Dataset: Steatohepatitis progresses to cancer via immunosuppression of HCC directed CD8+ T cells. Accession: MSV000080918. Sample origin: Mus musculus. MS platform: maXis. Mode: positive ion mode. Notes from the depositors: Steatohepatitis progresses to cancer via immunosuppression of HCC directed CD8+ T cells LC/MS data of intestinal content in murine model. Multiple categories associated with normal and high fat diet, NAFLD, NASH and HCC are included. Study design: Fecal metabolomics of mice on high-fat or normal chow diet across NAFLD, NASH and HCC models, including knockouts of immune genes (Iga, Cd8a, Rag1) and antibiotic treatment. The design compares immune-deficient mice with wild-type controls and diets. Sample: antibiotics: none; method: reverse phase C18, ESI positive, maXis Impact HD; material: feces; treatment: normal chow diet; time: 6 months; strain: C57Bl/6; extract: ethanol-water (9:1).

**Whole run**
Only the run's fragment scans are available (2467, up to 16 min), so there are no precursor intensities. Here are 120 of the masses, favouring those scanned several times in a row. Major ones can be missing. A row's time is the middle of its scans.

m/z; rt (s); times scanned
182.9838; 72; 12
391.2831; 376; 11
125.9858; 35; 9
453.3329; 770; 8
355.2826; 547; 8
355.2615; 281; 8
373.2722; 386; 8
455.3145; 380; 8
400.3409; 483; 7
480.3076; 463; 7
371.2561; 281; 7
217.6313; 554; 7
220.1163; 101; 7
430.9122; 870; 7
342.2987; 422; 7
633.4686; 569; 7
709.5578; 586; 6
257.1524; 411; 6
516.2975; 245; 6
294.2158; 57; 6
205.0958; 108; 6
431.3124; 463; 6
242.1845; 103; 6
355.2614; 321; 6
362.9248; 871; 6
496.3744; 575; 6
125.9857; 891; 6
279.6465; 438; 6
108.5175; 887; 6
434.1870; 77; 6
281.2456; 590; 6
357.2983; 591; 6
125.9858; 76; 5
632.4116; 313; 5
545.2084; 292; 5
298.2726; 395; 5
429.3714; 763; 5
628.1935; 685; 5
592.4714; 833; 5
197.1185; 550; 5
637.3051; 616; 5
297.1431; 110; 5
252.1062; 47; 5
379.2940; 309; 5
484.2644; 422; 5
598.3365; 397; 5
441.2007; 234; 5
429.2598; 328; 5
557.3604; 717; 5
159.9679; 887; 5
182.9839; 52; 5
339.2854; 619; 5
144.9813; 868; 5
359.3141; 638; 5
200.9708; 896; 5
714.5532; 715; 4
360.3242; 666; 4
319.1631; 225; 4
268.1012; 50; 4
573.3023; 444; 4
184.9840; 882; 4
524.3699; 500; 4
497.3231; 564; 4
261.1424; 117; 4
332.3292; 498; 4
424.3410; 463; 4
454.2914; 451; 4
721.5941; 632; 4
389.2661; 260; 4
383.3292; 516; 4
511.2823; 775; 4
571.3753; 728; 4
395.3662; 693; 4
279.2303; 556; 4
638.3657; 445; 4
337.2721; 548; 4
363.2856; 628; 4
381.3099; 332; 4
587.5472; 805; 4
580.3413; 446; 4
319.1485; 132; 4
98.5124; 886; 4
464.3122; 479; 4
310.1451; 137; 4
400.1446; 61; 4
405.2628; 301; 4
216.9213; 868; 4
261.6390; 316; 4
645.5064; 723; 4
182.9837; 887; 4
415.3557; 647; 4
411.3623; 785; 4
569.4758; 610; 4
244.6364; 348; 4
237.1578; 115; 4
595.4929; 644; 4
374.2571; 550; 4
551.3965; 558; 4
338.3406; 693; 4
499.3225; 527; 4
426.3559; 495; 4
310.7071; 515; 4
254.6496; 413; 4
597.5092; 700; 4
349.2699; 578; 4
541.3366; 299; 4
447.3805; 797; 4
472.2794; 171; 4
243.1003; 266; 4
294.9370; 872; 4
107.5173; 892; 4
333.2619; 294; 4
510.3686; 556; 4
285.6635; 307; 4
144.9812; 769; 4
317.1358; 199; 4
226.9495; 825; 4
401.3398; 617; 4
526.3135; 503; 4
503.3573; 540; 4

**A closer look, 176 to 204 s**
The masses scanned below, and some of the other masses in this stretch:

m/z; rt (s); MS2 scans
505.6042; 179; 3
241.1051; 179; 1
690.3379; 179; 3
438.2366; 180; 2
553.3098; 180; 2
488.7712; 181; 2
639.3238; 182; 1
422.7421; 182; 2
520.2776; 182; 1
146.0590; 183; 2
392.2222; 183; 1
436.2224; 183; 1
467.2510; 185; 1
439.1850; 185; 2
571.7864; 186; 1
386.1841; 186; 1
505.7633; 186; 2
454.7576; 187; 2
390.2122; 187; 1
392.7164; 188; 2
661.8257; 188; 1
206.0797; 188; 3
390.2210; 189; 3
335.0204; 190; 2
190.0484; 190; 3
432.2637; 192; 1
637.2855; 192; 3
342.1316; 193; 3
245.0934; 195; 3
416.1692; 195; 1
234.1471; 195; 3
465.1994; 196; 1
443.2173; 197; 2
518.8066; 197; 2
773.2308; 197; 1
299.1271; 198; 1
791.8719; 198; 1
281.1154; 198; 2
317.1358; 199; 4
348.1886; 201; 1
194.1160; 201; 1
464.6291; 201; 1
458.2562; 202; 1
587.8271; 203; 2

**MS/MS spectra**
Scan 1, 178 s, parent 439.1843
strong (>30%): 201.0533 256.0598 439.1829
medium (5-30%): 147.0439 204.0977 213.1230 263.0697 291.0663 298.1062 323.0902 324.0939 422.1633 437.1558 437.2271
Composition C24H27N2O6+; not identified further. This scan alone may not settle the call.
Fragment ions: 147.0439 = C9H7O2+; 201.0533 = C12H9O3+; 213.1230 = C10H17N2O3+; 256.0598 = C14H10NO4+; 263.0697 = C17H11O3+; 298.1062 = C17H16NO4+; 323.0902 = C19H15O5+; 439.1829 = C24H27N2O6+ precursor

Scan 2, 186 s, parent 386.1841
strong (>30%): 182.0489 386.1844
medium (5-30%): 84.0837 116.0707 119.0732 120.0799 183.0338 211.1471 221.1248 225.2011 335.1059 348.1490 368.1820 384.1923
Low-mass fragments fit 116.0707 C5H10NO2+. No confident formula. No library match.

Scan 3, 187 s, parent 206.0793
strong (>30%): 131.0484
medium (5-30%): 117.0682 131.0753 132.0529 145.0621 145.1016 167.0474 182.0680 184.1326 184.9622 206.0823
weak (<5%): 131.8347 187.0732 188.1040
Best ion formula, uncertain: C11H12NO3+.
Fragment ions: 117.0682 = C9H9+ (C2H3NO3 lost); 131.0484 = C9H7O+ (C2H5NO2 lost); 206.0823 = C11H12NO3+ precursor

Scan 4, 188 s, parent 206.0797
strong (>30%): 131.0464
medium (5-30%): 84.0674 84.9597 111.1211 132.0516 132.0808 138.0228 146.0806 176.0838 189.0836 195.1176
Composition C11H12NO3+; not identified further. This scan alone may not settle the call. Much of the strong signal is not assigned to this ion.

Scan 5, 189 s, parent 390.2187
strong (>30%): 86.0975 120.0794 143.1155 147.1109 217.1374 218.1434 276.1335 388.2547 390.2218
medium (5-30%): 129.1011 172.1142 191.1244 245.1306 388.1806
Low-mass fragments fit 86.0975 C5H12N+. Commonly read as 86.0975 (leucine or isoleucine immonium), though other structures fit. No confident formula. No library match.

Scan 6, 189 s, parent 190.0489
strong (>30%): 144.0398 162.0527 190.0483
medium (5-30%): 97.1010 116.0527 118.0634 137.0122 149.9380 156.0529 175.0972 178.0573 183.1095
Likely formula C10H7NO3 ([M+H]+, ion C10H8NO3+). This scan alone may not settle the call.
Ranked candidates for C10H7NO3 [M+H]+: Kynurenic acid, O=C(O)c1cc(=O)c2ccccc2[nH]1: 28%; 8-hydroxy-2-quinolinecarboxylic acid, O=C(O)c1ccc2cccc(O)c2n1: 8%; something else: 64%
Fragment ions: 118.0634 = C8H8N+ (C2O3 lost); 162.0527 = C9H8NO2+ (CO lost); 190.0483 = C10H8NO3+ precursor

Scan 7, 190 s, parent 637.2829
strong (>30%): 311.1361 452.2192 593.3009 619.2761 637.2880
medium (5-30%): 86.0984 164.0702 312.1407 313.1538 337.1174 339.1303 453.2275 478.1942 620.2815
Likely formula C33H40N4O9 ([M+H]+, ion C33H41N4O9+). This scan alone may not settle the call.
Fragment ions: 164.0702 = C9H10NO2+; 593.3009 = C32H41N4O7+ (CO2 lost); 619.2761 = C33H39N4O8+ (H2O lost); 637.2880 = C33H41N4O9+ precursor

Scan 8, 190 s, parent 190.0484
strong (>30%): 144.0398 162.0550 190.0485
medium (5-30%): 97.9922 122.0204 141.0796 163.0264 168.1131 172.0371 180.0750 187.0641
Composition C10H8NO3+; not identified further. This scan alone may not settle the call.

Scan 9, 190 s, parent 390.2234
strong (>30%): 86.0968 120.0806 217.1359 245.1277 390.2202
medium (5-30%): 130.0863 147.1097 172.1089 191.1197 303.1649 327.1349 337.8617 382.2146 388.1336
Low-mass fragments fit 86.0968 C5H12N+. Commonly read as 86.0968 (leucine or isoleucine immonium), though other structures fit. No confident formula. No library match.

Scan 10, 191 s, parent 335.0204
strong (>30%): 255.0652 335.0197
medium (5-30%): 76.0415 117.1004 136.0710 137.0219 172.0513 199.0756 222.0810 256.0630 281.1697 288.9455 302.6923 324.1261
Best ion formula, uncertain: C15H11O7S+.
Fragment ions: 137.0219 = C7H5O3+; 199.0756 = C13H11O2+; 255.0652 = C15H11O4+ (SO3 lost); 335.0197 = C15H11O7S+ precursor

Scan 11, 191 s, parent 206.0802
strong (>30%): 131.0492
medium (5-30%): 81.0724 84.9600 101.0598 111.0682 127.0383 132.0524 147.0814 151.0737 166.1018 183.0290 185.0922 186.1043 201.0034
Best ion formula, uncertain: C11H12NO3+.
Fragment ions: 101.0598 = C5H9O2+; 127.0383 = C6H7O3+ (C5H5N lost); 131.0492 = C9H7O+ (C2H5NO2 lost); 147.0814 = C10H11O+ (CHNO2 lost); 151.0737 = C9H11O2+ (C2HNO lost)

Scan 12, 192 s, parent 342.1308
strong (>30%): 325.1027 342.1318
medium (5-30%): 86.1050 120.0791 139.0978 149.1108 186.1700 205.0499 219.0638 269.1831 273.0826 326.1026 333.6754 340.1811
Neutral losses: NH3 to 325.1027. No confident formula. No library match.

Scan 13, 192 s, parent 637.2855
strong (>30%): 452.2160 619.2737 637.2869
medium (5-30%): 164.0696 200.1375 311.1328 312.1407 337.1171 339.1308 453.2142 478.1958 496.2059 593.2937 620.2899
Likely formula C33H40N4O9 ([M+H]+, ion C33H41N4O9+).
Ranked candidates for C33H40N4O9 [M+H]+: CC1=C(CCC(=O)O)C(=Cc2[nH]c(CC3NC(=O)C(C(O)CO)=C3C)c(C)c2CCC(=O)O)N=C1C=C1NC(=O)C(C)=C1CCO (in silico): 6%; Cc1c(C=O)[nH]c(Cc2[nH]c3c(c2C)C(=O)C(C(=O)O)C3c2[nH]c(CC3NC(=O)C(CO)C3C)c(C)c2CCC(=O)O)c1CCO (in silico): 4%; something else: 90%
Fragment ions: 164.0696 = C9H10NO2+; 200.1375 = C9H18N3O2+; 593.2937 = C32H41N4O7+ (CO2 lost); 619.2737 = C33H39N4O8+ (H2O lost); 637.2869 = C33H41N4O9+ precursor

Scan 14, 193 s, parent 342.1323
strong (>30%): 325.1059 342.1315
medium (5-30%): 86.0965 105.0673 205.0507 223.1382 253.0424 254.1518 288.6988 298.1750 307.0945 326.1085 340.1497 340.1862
Best ion formula, uncertain: C19H20NO5+.
Fragment ions: 86.0965 = C5H12N+; 254.1518 = C17H20NO+ (C2O4 lost); 307.0945 = C19H15O4+ (H2O + NH3 lost); 325.1059 = C19H17O5+ (NH3 lost); 342.1315 = C19H20NO5+ precursor

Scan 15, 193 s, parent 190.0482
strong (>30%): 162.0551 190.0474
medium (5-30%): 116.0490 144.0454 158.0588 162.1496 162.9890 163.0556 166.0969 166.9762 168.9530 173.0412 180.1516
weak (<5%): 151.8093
Likely formula C10H7NO3 ([M+H]+, ion C10H8NO3+). This scan alone may not settle the call.
Ranked candidates for C10H7NO3 [M+H]+: Kynurenic acid, O=C(O)c1cc(=O)c2ccccc2[nH]1: 28%; 8-hydroxy-2-quinolinecarboxylic acid, O=C(O)c1ccc2cccc(O)c2n1: 8%; something else: 64%
Fragment ions: 116.0490 = C8H6N+ (C2H2O3 lost); 144.0454 = C9H6NO+ (CH2O2 lost); 162.0551 = C9H8NO2+ (CO lost); 190.0474 = C10H8NO3+ precursor

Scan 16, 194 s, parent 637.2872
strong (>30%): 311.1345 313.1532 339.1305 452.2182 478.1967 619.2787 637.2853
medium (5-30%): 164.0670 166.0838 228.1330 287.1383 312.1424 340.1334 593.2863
Likely formula C33H40N4O9 ([M+H]+, ion C33H41N4O9+).
Ranked candidates for C33H40N4O9 [M+H]+: CC1=C(CCC(=O)O)C(=Cc2[nH]c(CC3NC(=O)C(C(O)CO)=C3C)c(C)c2CCC(=O)O)N=C1C=C1NC(=O)C(C)=C1CCO (in silico): 6%; Cc1c(C=O)[nH]c(Cc2[nH]c3c(c2C)C(=O)C(C(=O)O)C3c2[nH]c(CC3NC(=O)C(CO)C3C)c(C)c2CCC(=O)O)c1CCO (in silico): 4%; something else: 90%
Fragment ions: 228.1330 = C10H18N3O3+; 312.1424 = C15H22NO6+; 313.1532 = C18H21N2O3+; 619.2787 = C33H39N4O8+ (H2O lost); 637.2853 = C33H41N4O9+ precursor

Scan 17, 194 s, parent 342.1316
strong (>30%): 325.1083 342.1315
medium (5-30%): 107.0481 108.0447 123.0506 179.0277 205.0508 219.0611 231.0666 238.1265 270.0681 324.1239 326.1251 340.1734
Best ion formula, uncertain: C19H20NO5+.
Fragment ions: 107.0481 = C7H7O+; 108.0447 = C6H6NO+; 324.1239 = C19H18NO4+ (H2O lost); 325.1083 = C19H17O5+ (NH3 lost); 342.1315 = C19H20NO5+ precursor

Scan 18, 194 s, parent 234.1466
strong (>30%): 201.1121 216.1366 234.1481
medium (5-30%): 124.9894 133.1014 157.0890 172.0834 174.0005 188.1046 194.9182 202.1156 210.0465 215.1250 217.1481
Best ion formula, uncertain: C14H20NO2+.
Fragment ions: 133.1014 = C10H13+; 188.1046 = C12H14NO+ (C2H6O lost); 216.1366 = C14H18NO+ (H2O lost); 234.1481 = C14H20NO2+ precursor

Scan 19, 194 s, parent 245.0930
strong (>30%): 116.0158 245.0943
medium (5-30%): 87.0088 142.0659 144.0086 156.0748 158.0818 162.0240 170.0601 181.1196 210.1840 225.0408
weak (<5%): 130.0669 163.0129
Likely formula C10H16N2O3S ([M+H]+, ion C10H17N2O3S+). This scan alone may not settle the call.
Fragment ions: 87.0088 = C3H3O3+; 116.0158 = C4H6NOS+; 130.0669 = C6H12NS+; 158.0818 = C7H12NO3+ (C3H5NS lost); 245.0943 = C10H17N2O3S+ precursor

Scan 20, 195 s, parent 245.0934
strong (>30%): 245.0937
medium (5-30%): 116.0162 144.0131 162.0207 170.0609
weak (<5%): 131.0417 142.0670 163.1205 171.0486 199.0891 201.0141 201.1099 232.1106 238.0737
Likely formula C10H16N2O3S ([M+H]+, ion C10H17N2O3S+). This scan alone may not settle the call.
Fragment ions: 116.0162 = C4H6NOS+; 142.0670 = C7H12NS+; 162.0207 = C5H8NO3S+ (C5H9N lost); 163.1205 = C10H15N2+ (H2O3S lost); 170.0609 = C8H12NOS+ (C2H5NO2 lost); 199.0891 = C9H15N2OS+ (CH2O2 lost); 245.0937 = C10H17N2O3S+ precursor

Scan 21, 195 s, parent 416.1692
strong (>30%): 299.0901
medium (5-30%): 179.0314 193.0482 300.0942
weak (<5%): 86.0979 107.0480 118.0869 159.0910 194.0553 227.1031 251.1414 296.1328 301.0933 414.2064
Composition C22H26NO7+; not identified further.
Fragment ions: 118.0869 = C5H12NO2+; 179.0314 = C9H7O4+; 193.0482 = C10H9O4+; 299.0901 = C17H15O5+

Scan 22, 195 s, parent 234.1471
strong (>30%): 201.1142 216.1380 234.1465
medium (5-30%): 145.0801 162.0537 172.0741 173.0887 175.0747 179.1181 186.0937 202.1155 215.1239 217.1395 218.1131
Composition C14H20NO2+; not identified further. This scan alone may not settle the call.
Fragment ions: 162.0537 = C9H8NO2+ (C5H12 lost); 172.0741 = C11H10NO+; 175.0747 = C11H11O2+ (C3H9N lost); 216.1380 = C14H18NO+ (H2O lost); 234.1465 = C14H20NO2+ precursor

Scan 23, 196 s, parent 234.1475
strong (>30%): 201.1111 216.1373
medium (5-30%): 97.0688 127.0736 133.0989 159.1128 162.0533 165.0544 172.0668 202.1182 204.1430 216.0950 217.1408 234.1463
Composition C14H20NO2+; not identified further. This scan alone may not settle the call.
Fragment ions: 127.0736 = C7H11O2+; 133.0989 = C10H13+; 162.0533 = C9H8NO2+ (C5H12 lost); 216.1373 = C14H18NO+ (H2O lost); 234.1463 = C14H20NO2+ precursor

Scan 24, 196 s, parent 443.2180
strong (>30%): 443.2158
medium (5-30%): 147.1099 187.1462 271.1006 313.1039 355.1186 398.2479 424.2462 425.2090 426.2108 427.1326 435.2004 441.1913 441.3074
Neutral losses: H2O to 425.2090. No confident formula. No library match.

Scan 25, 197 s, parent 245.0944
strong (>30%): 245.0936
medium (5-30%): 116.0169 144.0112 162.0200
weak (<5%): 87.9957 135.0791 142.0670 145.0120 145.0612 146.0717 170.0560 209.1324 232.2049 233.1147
Likely formula C10H16N2O3S ([M+H]+, ion C10H17N2O3S+). This scan alone may not settle the call.
Fragment ions: 116.0169 = C4H6NOS+; 135.0791 = C9H11O+; 142.0670 = C7H12NS+; 144.0112 = C5H6NO2S+; 145.0612 = C5H9N2O3+; 162.0200 = C5H8NO3S+ (C5H9N lost); 245.0936 = C10H17N2O3S+ precursor

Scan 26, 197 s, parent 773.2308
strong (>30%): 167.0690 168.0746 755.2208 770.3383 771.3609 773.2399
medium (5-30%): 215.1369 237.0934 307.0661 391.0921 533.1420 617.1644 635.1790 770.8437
Neutral losses: H2O to 755.2208. No confident formula. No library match.

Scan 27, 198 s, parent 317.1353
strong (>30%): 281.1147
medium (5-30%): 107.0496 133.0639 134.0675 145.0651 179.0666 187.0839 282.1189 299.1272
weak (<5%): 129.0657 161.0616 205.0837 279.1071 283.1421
Likely formula C18H20O5 ([M+H]+, ion C18H21O5+).
Fragment ions: 107.0496 = C7H7O+; 133.0639 = C9H9O+; 145.0651 = C10H9O+; 205.0837 = C12H13O3+; 281.1147 = C18H17O3+ (2 H2O lost); 299.1272 = C18H19O4+ (H2O lost)

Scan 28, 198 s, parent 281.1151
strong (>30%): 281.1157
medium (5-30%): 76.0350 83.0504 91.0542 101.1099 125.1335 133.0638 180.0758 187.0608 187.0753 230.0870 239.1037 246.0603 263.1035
Best ion formula, uncertain: C18H17O3+.

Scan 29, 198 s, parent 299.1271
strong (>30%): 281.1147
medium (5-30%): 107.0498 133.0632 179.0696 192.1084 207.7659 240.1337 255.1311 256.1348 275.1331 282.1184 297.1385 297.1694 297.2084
Best ion formula, uncertain: C18H19O4+. Much of the strong signal is not assigned to this ion.

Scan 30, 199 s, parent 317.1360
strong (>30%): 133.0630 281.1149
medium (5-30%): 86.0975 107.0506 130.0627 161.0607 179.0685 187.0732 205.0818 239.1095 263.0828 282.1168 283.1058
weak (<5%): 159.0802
Likely formula C18H20O5 ([M+H]+, ion C18H21O5+).
Fragment ions: 133.0630 = C9H9O+; 159.0802 = C11H11O+; 161.0607 = C10H9O2+; 179.0685 = C10H11O3+; 187.0732 = C12H11O2+; 281.1149 = C18H17O3+ (2 H2O lost)

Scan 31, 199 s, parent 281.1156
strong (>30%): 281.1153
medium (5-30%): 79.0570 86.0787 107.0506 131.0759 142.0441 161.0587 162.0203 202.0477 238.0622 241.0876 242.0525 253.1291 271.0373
Best ion formula, uncertain: C18H17O3+.

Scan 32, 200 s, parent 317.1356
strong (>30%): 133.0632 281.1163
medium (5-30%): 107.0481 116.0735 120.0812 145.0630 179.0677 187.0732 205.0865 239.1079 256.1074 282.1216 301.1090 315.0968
Best ion formula, uncertain: C18H21O5+.
Fragment ions: 107.0481 = C7H7O+; 133.0632 = C9H9O+; 145.0630 = C10H9O+; 179.0677 = C10H11O3+; 187.0732 = C12H11O2+; 205.0865 = C12H13O3+; 239.1079 = C16H15O2+ (C2H6O3 lost); 281.1163 = C18H17O3+ (2 H2O lost); 301.1090 = C17H17O5+ (CH4 lost)

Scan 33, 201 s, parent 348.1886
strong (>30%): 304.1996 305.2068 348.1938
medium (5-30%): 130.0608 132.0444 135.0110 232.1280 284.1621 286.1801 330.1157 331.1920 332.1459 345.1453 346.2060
Neutral losses: CO2 to 304.1996. No confident formula. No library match.

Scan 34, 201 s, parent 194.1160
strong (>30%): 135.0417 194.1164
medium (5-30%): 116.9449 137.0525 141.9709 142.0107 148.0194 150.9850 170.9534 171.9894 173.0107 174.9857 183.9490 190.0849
Best ion formula, uncertain: C11H16NO2+. This scan alone may not settle the call.

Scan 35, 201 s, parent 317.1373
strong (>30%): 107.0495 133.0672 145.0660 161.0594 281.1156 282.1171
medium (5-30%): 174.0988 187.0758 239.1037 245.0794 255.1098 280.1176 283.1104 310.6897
Best ion formula, uncertain: C18H21O5+. Much of the strong signal is not assigned to this ion.

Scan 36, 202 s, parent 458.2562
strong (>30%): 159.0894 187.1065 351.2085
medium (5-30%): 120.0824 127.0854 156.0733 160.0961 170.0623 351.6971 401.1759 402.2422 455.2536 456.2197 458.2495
No confident formula. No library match.

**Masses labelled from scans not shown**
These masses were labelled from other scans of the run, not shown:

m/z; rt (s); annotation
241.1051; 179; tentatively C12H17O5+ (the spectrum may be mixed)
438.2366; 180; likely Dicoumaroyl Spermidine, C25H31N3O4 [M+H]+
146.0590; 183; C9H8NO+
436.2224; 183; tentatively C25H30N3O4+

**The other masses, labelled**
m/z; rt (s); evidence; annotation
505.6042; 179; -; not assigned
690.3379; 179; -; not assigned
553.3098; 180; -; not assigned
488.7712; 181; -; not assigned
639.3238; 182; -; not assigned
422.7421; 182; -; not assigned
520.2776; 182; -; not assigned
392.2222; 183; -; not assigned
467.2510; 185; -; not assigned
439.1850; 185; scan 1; probably C24H27N2O6+
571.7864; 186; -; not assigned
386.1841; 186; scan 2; not assigned
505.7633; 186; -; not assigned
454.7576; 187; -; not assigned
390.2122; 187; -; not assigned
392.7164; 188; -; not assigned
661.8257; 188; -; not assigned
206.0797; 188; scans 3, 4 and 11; tentatively C11H12NO3+
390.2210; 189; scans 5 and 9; not assigned
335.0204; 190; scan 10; tentatively C15H11O7S+
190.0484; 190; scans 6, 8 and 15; probably C10H7NO3 [M+H]+
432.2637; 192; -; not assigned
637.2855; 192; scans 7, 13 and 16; probably C33H40N4O9 [M+H]+
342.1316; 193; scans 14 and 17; tentatively C19H20NO5+
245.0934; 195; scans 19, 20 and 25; probably C10H16N2O3S [M+H]+
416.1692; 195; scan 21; C22H26NO7+
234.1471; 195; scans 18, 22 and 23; tentatively C14H20NO2+
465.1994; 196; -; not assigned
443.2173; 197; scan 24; not assigned
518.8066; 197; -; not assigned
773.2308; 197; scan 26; not assigned
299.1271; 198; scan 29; tentatively C18H19O4+ (the spectrum may be mixed)
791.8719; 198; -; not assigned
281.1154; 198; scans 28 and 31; tentatively C18H17O3+
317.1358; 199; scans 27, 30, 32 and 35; probably C18H20O5 [M+H]+
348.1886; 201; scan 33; not assigned
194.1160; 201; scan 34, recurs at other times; tentatively C11H16NO2+ (perhaps background, or a peak's tail)
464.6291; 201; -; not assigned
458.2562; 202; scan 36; not assigned
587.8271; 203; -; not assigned